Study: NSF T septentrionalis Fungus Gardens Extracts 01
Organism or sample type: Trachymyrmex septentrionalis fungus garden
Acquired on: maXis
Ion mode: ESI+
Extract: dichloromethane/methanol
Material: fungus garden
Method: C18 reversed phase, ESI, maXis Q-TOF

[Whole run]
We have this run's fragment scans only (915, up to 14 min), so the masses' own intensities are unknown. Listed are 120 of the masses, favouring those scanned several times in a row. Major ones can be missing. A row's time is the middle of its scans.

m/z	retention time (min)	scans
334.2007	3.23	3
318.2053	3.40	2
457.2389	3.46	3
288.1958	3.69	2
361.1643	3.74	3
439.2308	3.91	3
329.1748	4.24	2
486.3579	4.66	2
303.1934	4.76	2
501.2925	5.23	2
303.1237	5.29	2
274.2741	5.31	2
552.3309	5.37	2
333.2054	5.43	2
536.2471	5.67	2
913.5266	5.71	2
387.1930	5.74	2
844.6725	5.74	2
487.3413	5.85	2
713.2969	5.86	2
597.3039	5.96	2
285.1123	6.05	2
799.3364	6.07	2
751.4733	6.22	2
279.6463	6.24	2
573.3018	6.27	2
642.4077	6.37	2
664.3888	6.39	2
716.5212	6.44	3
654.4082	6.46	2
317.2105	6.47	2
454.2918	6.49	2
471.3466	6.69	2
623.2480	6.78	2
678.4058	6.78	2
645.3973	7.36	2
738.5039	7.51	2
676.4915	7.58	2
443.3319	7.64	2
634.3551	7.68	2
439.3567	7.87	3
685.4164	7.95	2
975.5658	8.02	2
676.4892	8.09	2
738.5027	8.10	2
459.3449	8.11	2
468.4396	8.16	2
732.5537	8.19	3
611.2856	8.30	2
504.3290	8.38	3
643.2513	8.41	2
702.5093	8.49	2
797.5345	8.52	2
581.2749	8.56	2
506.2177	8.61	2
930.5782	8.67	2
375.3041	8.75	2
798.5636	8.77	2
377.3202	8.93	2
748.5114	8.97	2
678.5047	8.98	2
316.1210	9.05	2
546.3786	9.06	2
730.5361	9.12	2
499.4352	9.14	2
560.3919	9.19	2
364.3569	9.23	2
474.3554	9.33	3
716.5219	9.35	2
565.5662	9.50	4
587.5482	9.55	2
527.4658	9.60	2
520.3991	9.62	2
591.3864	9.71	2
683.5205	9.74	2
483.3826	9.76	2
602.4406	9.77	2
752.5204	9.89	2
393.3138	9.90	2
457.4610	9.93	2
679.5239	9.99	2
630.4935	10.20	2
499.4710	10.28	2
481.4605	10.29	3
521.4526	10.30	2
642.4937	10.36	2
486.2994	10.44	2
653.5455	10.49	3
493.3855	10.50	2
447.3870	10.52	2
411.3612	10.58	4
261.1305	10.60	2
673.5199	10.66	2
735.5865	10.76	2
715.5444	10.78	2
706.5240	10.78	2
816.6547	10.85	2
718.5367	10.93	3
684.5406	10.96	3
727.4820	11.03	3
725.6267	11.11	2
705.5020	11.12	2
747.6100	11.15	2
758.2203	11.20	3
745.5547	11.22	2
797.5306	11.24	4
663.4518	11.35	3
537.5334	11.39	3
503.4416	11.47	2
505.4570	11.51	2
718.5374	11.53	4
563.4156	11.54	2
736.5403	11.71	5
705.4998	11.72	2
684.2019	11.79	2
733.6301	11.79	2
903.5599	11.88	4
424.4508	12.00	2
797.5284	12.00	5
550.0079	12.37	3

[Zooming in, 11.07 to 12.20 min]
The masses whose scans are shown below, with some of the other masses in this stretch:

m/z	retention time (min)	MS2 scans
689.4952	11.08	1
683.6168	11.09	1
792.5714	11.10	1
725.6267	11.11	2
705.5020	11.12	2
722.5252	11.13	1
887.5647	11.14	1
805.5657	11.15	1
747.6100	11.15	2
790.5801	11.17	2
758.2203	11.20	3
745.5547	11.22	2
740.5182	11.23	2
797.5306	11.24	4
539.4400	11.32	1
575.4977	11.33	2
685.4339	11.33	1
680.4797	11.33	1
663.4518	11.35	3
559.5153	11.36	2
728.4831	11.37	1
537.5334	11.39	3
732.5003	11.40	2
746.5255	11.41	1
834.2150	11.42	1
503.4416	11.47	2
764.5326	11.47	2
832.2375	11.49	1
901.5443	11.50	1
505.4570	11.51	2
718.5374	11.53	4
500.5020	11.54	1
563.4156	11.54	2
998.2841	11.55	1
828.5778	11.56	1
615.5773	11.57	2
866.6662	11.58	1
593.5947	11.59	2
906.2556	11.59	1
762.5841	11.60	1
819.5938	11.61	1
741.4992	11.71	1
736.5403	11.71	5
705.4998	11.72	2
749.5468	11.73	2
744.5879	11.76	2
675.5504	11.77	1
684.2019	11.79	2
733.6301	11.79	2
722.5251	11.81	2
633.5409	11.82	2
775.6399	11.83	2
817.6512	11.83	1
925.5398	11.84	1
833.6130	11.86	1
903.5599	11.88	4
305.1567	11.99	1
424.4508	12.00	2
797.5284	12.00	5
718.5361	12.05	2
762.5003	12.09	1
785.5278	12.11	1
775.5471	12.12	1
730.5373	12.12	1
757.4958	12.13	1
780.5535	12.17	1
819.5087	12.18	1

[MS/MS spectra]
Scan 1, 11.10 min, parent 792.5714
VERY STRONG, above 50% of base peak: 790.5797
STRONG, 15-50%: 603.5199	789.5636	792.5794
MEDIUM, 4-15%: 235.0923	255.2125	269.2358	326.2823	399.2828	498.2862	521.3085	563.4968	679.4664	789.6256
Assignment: Ion formula probably C42H83NO10P+. Another ion of the same compound would help confirm this.

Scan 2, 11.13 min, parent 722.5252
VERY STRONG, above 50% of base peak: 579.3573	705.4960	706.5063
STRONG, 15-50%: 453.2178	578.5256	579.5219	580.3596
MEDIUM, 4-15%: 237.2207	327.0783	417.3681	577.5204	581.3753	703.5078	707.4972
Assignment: Ion formula probably C45H73NO4P+. Another ion of the same compound would help confirm this.

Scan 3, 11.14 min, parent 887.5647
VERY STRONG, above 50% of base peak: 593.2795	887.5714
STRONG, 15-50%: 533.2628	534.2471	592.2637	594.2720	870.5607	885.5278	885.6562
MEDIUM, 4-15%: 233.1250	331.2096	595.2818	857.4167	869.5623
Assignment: Ion formula probably C55H75N4O6+. A better scan would help confirm this. Estimated probability 0.69.
Peak formulas, by exact mass:
- 233.1250: C8H17N4O4+
- 533.2628: C31H37N2O6+
- 534.2471: C29H34N4O6+•
- 593.2795: C37H39NO6+•
- 594.2720: C36H38N2O6+•
- 870.5607: C55H74N4O5+•
- 887.5714: C55H75N4O6+ (precursor)

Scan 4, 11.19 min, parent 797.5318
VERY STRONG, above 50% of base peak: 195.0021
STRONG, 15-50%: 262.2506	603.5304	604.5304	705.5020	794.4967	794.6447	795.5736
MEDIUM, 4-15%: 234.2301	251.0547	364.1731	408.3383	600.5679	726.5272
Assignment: Ion formula probably C42H79NaO10P+.
Peak formulas, by exact mass:
- 195.0021: C3H9NaO6P+
- 251.0547: C12H11O6+
- 408.3383: C29H44O+•
- 603.5304: C37H72NaO4+
- 705.5020: C36H75NaO9P+ loss of C6H4O

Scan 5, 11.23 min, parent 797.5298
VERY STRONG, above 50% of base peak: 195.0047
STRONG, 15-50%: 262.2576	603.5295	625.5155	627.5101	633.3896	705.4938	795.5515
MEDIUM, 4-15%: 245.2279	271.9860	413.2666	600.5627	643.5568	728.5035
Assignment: Ion formula probably C42H79NaO10P+.
Peak formulas, by exact mass:
- 603.5295: C37H72NaO4+

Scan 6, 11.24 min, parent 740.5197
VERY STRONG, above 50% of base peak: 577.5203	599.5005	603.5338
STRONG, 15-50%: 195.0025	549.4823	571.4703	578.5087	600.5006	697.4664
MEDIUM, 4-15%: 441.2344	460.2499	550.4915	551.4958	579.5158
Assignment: A weak lead: PE 34:1, C39H76NO8P, [M+Na]+. Estimated probability 0.57.
Peak formulas, by exact mass:
- 195.0025: C3H9NaO6P+
- 549.4823: C33H66NaO4+
- 577.5203: C37H69O4+
- 578.5087: C34H69NNaO4+
- 599.5005: C37H68NaO4+
- 603.5338: C37H72NaO4+

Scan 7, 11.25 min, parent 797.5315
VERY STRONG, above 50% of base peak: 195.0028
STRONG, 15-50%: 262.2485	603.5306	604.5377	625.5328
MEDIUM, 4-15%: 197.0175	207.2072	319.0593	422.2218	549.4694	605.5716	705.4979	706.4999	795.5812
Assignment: Ion formula probably C42H79NaO10P+.
Peak formulas, by exact mass:
- 195.0028: C3H9NaO6P+
- 197.0175: C3H11NaO6P+
- 549.4694: C31H65O7+
- 603.5306: C37H72NaO4+
- 625.5328: C38H74O4P+

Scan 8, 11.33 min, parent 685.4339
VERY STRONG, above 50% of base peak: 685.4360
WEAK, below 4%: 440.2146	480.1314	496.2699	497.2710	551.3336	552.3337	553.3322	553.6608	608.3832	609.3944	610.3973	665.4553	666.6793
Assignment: Ion formula probably C42H63NaO4P+. Another ion of the same compound would help confirm this.

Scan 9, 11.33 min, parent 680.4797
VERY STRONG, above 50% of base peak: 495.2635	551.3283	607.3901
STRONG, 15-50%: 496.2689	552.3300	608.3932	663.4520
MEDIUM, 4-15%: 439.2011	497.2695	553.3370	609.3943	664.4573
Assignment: Likely Tris(2,4-di-tert-butylphenyl)phosphate, CC(C)(C)c1ccc(OP(=O)(Oc2ccc(C(C)(C)C)cc2C(C)(C)C)Oc2ccc(C(C)(C)C)cc2C(C)(C)C)c(C(C)(C)C)c1 (C42H63O4P, [M+NH4]+). Estimated probability 0.80. Class: Organic phosphoric acids and derivatives.
Candidates for C42H63O4P [M+NH4]+, with the chance of each:
- Tris(2,4-di-tert-butylphenyl)phosphate, CC(C)(C)c1ccc(OP(=O)(Oc2ccc(C(C)(C)C)cc2C(C)(C)C)Oc2ccc(C(C)(C)C)cc2C(C)(C)C)c(C(C)(C)C)c1, p=0.80
- something else, p=0.20
Peak formulas, by exact mass:
- 439.2011: C26H32O4P+
- 495.2635: C30H40O4P+
- 551.3283: C34H48O4P+
- 607.3901: C38H56O4P+ loss of C4H11N
- 663.4520: C42H64O4P+ loss of NH3

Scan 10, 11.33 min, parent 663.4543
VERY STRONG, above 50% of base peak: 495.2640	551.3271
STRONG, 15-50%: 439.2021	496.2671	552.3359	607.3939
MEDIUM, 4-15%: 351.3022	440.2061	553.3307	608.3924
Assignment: Appears at about the same time as scan 9, and together they fit one molecule, C42H63O4P, as [M+NH4]+ there and [M+H]+ here. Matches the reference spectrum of Tris(2,4-di-tert-butylphenyl)phosphate. Formula C42H63O4P, ion [M+H]+, structure CC(C)(C)c1ccc(OP(=O)(Oc2ccc(C(C)(C)C)cc2C(C)(C)C)Oc2ccc(C(C)(C)C)cc2C(C)(C)C)c(C(C)(C)C)c1. Belongs to Organic acids and derivatives / Organic phosphoric acids and derivatives.
Peak formulas, by exact mass:
- 439.2021: C26H32O4P+
- 495.2640: C30H40O4P+
- 551.3271: C34H48O4P+
- 552.3359: C34H49O4P+•

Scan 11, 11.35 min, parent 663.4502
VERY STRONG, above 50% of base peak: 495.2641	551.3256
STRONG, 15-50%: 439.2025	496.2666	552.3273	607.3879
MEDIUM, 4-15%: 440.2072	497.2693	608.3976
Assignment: Appears at about the same time as scan 9, and together they fit one molecule, C42H63O4P, as [M+NH4]+ there and [M+H]+ here. C42H63O4P, seen as [M+H]+. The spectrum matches Tris(2,4-di-tert-butylphenyl)phosphate, CC(C)(C)c1ccc(OP(=O)(Oc2ccc(C(C)(C)C)cc2C(C)(C)C)Oc2ccc(C(C)(C)C)cc2C(C)(C)C)c(C(C)(C)C)c1 (MSI level 2). Class: Organic acids and derivatives > Organic phosphoric acids and derivatives.
Peak formulas, by exact mass:
- 439.2025: C26H32O4P+
- 495.2641: C30H40O4P+
- 551.3256: C34H48O4P+
- 607.3879: C38H56O4P+ loss of C4H8

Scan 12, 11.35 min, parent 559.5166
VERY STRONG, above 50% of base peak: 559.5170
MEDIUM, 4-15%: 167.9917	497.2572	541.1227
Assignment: Ion formula probably C34H68N2NaO2+. Another ion of the same compound would help confirm this.

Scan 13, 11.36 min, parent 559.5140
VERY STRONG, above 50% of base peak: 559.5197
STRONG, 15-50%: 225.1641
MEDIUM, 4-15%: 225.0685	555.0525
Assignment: Ion formula probably C34H68N2NaO2+. Another ion of the same compound would help confirm this.

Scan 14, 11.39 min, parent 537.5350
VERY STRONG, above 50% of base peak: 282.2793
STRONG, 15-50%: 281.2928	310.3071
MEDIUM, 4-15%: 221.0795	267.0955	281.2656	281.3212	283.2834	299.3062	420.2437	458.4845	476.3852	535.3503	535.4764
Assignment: Likely formula C34H68N2O2 ([M+H]+, ion C34H69N2O2+). Estimated probability 0.85. Class: Fatty Acyls.
Candidates for C34H68N2O2 [M+H]+, with the chance of each:
- N-[2-(hexadecanoylamino)ethyl]hexadecanamide, CCCCCCCCCCCCCCCC(=O)NCCNC(=O)CCCCCCCCCCCCCCC, p=0.57
- something else, p=0.43
Peak formulas, by exact mass:
- 281.3212: C20H41+
- 282.2793: C18H36NO+
- 299.3062: C18H39N2O+

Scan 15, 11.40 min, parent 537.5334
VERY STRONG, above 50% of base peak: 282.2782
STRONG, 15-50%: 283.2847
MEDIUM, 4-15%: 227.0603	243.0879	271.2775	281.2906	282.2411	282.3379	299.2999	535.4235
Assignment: Likely formula C34H68N2O2 ([M+H]+, ion C34H69N2O2+). A better scan would help confirm this. Estimated probability 0.91.
Candidates for C34H68N2O2 [M+H]+, with the chance of each:
- N-[2-(hexadecanoylamino)ethyl]hexadecanamide, CCCCCCCCCCCCCCCC(=O)NCCNC(=O)CCCCCCCCCCCCCCC, p=0.45
- something else, p=0.55
Peak formulas, by exact mass:
- 282.2411: C17H32NO2+
- 282.2782: C18H36NO+

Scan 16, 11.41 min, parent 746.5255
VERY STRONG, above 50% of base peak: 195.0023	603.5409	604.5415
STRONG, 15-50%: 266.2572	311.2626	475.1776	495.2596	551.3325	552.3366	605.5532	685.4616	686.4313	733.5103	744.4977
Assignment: Ion formula probably C47H73NO4P+. Another ion of the same compound would help confirm this.

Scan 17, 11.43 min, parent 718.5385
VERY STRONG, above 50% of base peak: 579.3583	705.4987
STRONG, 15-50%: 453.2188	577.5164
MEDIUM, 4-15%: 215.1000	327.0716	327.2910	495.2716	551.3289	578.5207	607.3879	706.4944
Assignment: Fragments are those of a phosphatidylethanolamine. Mass fits PE 34:1, C39H76NO8P, as [M+H]+.
Peak formulas, by exact mass:
- 577.5164: C37H69O4+

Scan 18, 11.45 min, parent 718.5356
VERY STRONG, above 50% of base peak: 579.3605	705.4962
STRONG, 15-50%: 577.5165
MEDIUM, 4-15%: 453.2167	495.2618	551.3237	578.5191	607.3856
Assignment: Lipid: PE 34:1 (C39H76NO8P, [M+H]+). Only the total of carbons and double bonds is known.
Peak formulas, by exact mass:
- 577.5165: C37H69O4+

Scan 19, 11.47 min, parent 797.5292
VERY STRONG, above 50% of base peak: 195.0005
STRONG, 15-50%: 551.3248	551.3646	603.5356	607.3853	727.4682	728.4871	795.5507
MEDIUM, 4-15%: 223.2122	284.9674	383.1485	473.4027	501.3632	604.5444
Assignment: Composition C42H79NaO10P+; not identified further. A better scan would help confirm this.

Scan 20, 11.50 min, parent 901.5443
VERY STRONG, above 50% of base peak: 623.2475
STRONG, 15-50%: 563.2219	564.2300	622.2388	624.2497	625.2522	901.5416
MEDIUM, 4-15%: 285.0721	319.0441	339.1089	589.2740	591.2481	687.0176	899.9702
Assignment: Ion formula probably C55H73N4O7+. Estimated probability 0.57. Class: Tetrapyrroles and derivatives.
Peak formulas, by exact mass:
- 285.0721: C11H13N2O7+
- 319.0441: C13H9N3O7+•
- 339.1089: C17H15N4O4+
- 591.2481: C36H35N2O6+
- 622.2388: C35H34N4O7+•
- 623.2475: C35H35N4O7+
- 901.5416: C55H73N4O7+ (precursor)

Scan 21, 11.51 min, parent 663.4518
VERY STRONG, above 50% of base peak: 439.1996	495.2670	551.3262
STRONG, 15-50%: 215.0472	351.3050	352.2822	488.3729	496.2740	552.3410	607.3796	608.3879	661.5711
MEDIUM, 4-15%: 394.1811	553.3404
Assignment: Comes out with scan 9, and together they fit one molecule, C42H63O4P, as [M+NH4]+ there and [M+H]+ here. So this ion is probably C42H64O4P+.

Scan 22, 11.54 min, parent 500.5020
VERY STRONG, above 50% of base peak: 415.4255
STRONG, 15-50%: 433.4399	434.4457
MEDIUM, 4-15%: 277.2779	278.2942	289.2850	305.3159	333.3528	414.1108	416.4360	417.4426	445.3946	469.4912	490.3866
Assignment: Ion formula probably C31H66NO3+. A better scan would help confirm this. Some main peaks are unassigned, so the spectrum may be mixed.

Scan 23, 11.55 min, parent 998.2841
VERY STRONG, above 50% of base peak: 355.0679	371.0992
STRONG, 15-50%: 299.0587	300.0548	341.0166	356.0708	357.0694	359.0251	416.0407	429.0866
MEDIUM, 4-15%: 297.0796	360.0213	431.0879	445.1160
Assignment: Likely siloxane background ion. Estimated probability 0.95.

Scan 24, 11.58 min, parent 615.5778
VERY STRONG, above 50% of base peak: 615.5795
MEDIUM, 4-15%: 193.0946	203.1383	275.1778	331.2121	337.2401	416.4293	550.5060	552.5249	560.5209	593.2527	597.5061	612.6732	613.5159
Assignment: Ion formula probably C38H76N2NaO2+. Another ion of the same compound would help confirm this.

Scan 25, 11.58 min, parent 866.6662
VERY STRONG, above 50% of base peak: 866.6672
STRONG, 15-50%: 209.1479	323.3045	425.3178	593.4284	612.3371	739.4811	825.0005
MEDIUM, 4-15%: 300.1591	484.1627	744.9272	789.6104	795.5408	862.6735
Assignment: Ion formula probably C48H93NNaO10+. Another ion of the same compound would help confirm this.

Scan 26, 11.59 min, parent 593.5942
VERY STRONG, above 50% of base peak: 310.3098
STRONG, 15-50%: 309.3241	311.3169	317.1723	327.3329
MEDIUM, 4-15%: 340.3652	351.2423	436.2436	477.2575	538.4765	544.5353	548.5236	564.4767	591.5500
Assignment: Likely formula C38H76N2O2 ([M+H]+, ion C38H77N2O2+). A better scan would help confirm this. Estimated probability 0.79.
Candidates for C38H76N2O2 [M+H]+, with the chance of each:
- CCCCCCCCCCCCCCCCCC(=O)NCCNC(=O)CCCCCCCCCCCCCCCCC, p=0.35
- CC(C)CCCCCCCCCCCCCCC(=O)NCCNC(=O)CCCCCCCCCCCCCCC(C)C, p=0.04
- something else, p=0.61
Peak formulas, by exact mass:
- 310.3098: C20H40NO+

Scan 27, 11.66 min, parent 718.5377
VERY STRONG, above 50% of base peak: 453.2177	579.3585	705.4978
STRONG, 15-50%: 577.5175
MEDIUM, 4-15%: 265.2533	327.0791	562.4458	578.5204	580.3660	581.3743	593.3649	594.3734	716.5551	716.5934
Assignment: Fragments are those of a phosphatidylethanolamine. Mass fits PE 34:1, C39H76NO8P, as [M+H]+.
Peak formulas, by exact mass:
- 265.2533: C18H33O+
- 577.5175: C37H69O4+

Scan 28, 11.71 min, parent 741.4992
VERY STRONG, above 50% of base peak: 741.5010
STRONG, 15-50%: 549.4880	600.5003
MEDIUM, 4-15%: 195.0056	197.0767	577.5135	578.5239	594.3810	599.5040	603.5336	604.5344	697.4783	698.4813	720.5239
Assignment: Ion formula probably C39H75NaO9P+. Another ion of the same compound would help confirm this. Estimated probability 0.59.
Peak formulas, by exact mass:
- 549.4880: C35H65O4+
- 577.5135: C35H70NaO4+
- 603.5336: C37H72NaO4+
- 741.5010: C39H75NaO9P+ (precursor)

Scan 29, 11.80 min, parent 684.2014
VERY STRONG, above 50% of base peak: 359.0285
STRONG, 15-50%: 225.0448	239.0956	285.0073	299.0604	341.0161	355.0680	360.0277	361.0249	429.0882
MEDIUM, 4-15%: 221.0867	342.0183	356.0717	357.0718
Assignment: Likely siloxane background ion. A better scan would help confirm this. Estimated probability 0.93.

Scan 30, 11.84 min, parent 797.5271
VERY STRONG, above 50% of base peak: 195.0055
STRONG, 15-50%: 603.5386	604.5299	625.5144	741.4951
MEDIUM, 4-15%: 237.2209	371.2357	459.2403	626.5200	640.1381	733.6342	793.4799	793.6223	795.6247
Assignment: Ion formula probably C42H79NaO10P+. Estimated probability 0.67. Class: Glycerophospholipids.
Peak formulas, by exact mass:
- 237.2209: C16H29O+

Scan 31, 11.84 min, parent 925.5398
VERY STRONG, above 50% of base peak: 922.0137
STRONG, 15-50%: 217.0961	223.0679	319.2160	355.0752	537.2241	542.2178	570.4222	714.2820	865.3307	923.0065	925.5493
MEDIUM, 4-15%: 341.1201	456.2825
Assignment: Ion formula probably C55H74N4NaO7+. A better scan would help confirm this. Estimated probability 0.72.
Peak formulas, by exact mass:
- 217.0961: C12H13N2O2+
- 319.2160: C22H27N2+
- 456.2825: C24H39N3NaO4+
- 542.2178: C32H32NO7+
- 570.4222: C32H57N3NaO4+
- 925.5493: C55H74N4NaO7+ (precursor)

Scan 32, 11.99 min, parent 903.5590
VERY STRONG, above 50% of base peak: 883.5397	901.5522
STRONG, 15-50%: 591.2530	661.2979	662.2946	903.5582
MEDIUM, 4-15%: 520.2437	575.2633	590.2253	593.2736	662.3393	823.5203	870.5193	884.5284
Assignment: Ion formula probably C55H75N4O7+. A better scan would help confirm this.

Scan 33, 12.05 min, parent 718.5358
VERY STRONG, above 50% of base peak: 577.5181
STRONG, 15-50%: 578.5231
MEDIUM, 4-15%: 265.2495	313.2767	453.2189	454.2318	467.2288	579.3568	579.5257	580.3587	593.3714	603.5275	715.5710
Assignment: Lipid: PE 34:1 (C39H76NO8P, [M+H]+).
Peak formulas, by exact mass:
- 577.5181: C37H69O4+

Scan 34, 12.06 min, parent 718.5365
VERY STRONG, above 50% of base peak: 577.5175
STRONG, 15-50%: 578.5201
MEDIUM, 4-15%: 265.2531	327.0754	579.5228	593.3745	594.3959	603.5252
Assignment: Fragments are those of a phosphatidylethanolamine. Mass fits PE 34:1, C39H76NO8P, as [M+H]+.
Peak formulas, by exact mass:
- 265.2531: C18H33O+
- 577.5175: C37H69O4+

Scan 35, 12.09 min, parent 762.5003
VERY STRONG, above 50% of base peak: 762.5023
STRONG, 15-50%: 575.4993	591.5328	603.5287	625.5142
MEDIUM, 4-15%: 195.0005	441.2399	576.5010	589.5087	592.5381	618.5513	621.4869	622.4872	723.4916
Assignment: Appears at about the same time as scan 33, and together they fit one molecule, C39H76NO8P, as [M+H]+ there and [M+2Na-H]+ here. Without that clue: Ion formula probably C41H74NNaO8P+. A better scan would help confirm this. Estimated probability 0.75.
Peak formulas, by exact mass:
- 441.2399: C23H38O6P+
- 575.4993: C35H68NaO4+
- 625.5142: C39H70NaO4+
- 723.4916: C39H73NaO8P+ loss of C2HN
- 762.5023: C41H74NNaO8P+ (precursor)

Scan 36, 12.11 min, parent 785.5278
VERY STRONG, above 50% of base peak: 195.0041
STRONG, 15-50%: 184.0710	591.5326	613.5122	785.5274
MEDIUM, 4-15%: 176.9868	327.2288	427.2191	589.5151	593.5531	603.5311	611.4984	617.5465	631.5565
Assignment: Likely formula C41H79O10P ([M+Na]+, ion C41H79NaO10P+). Estimated probability 0.81. Class: Glycerophospholipids.
Peak formulas, by exact mass:
- 589.5151: C36H70NaO4+
- 603.5311: C37H72NaO4+
- 617.5465: C38H74NaO4+
- 785.5274: C41H79NaO10P+ (precursor)

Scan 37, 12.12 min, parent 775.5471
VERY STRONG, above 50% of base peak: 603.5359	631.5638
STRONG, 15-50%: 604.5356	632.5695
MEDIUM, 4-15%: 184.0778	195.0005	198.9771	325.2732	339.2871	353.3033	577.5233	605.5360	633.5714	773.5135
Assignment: Ion formula probably C42H80O10P+.
Peak formulas, by exact mass:
- 325.2732: C20H37O3+
- 353.3033: C22H41O3+
- 603.5359: C39H71O4+
- 631.5638: C41H75O4+

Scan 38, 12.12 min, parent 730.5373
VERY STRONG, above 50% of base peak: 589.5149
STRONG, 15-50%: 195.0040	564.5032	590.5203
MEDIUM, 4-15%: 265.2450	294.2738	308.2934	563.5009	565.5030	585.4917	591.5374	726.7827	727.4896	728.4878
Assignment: PE 35:2, C40H76NO8P, [M+H]+; phosphatidylethanolamine by its class-specific fragments.
Peak formulas, by exact mass:
- 308.2934: C20H38NO+
- 563.5009: C36H67O4+

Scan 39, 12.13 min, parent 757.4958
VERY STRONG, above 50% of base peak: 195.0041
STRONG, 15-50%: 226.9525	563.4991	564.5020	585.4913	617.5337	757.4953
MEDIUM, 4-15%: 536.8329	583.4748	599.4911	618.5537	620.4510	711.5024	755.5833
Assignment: Composition C39H75NaO10P+; not identified further. A better scan would help confirm this.

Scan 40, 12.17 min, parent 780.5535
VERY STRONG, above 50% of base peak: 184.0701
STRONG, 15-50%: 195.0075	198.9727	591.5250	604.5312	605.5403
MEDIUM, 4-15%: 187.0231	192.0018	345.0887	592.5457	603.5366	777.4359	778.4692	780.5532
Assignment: Ion formula probably C44H79NO8P+.

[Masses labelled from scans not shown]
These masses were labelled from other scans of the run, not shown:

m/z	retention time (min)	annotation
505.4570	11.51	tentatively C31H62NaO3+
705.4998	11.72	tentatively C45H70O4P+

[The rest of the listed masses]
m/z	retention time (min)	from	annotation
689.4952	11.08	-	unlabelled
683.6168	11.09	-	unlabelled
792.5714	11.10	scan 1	tentatively C42H83NO10P+
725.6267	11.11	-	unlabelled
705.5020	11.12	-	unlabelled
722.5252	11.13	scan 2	tentatively C45H73NO4P+
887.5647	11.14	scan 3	tentatively C55H75N4O6+
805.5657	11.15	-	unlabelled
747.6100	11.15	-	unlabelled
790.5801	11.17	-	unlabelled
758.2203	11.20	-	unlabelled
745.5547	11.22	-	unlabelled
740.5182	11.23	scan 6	tentatively PE 34:1, C39H76NO8P [M+Na]+
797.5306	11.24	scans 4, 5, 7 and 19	tentatively C42H79NaO10P+
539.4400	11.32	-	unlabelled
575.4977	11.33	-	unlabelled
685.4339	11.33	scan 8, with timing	probably [M+Na]+ of the molecule that gives 663.4518 (putatively Tris(2,4-di-tert-butylphenyl)phosphate), usually a lab contaminant
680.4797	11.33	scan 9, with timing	probably [M+NH4]+ of the molecule that gives 663.4518 (putatively Tris(2,4-di-tert-butylphenyl)phosphate), usually a lab contaminant
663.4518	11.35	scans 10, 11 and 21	putatively Tris(2,4-di-tert-butylphenyl)phosphate, C42H63O4P [M+H]+, usually a lab contaminant
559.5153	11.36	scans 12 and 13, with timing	probably [M+Na]+ of the molecule that gives 537.5334 (C34H68N2O2)
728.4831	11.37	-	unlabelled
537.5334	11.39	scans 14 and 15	probably C34H68N2O2 [M+H]+
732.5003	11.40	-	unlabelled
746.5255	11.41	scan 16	tentatively C47H73NO4P+
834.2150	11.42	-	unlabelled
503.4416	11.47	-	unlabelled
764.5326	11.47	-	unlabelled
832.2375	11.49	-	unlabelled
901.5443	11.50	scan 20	tentatively C55H73N4O7+
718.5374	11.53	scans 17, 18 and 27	PE 34:1, C39H76NO8P [M+H]+
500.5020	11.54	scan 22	tentatively C31H66NO3+ (the spectrum may be mixed)
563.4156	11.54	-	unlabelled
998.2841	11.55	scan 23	probably a siloxane background ion
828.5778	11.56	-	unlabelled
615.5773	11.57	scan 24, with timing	probably [M+Na]+ of the molecule that gives 593.5947 (C38H76N2O2)
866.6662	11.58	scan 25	tentatively C48H93NNaO10+
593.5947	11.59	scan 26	probably C38H76N2O2 [M+H]+
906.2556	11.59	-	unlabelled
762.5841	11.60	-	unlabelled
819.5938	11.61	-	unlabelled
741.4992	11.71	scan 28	tentatively C39H75NaO9P+
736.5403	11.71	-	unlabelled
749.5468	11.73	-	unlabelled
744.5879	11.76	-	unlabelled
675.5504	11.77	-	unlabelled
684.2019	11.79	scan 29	probably a siloxane background ion
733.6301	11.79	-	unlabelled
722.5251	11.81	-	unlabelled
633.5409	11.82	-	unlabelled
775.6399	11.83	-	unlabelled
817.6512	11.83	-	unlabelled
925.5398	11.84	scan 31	tentatively C55H74N4NaO7+
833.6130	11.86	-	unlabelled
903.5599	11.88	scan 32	tentatively C55H75N4O7+
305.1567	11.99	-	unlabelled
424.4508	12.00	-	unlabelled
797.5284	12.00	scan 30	tentatively C42H79NaO10P+
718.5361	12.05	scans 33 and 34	PE 34:1, C39H76NO8P [M+H]+
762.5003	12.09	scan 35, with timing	tentatively C41H74NNaO8P+, though it may just be [M+2Na-H]+ of the molecule that gives 718.5361 (PE 34:1)
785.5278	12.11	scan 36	probably C41H79O10P [M+Na]+
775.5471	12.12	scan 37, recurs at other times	tentatively C42H80O10P+ (perhaps background, or a peak's tail)
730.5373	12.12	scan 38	PE 35:2, C40H76NO8P [M+H]+
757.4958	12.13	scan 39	probably C39H75NaO10P+
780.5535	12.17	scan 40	tentatively C44H79NO8P+
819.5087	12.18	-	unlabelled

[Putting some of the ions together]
- At 11.35 min, 3 masses probably come from one molecule, putatively Tris(2,4-di-tert-butylphenyl)phosphate (C42H63O4P), usually a lab contaminant: 663.4518 [M+H]+, 685.4339 [M+Na]+ and 680.4797 [M+NH4]+.
- At 11.39 min, 2 masses probably come from one molecule, C34H68N2O2: 537.5334 [M+H]+ and 559.5153 [M+Na]+.
- At 11.59 min, 2 masses probably come from one molecule, C38H76N2O2: 593.5947 [M+H]+ and 615.5773 [M+Na]+.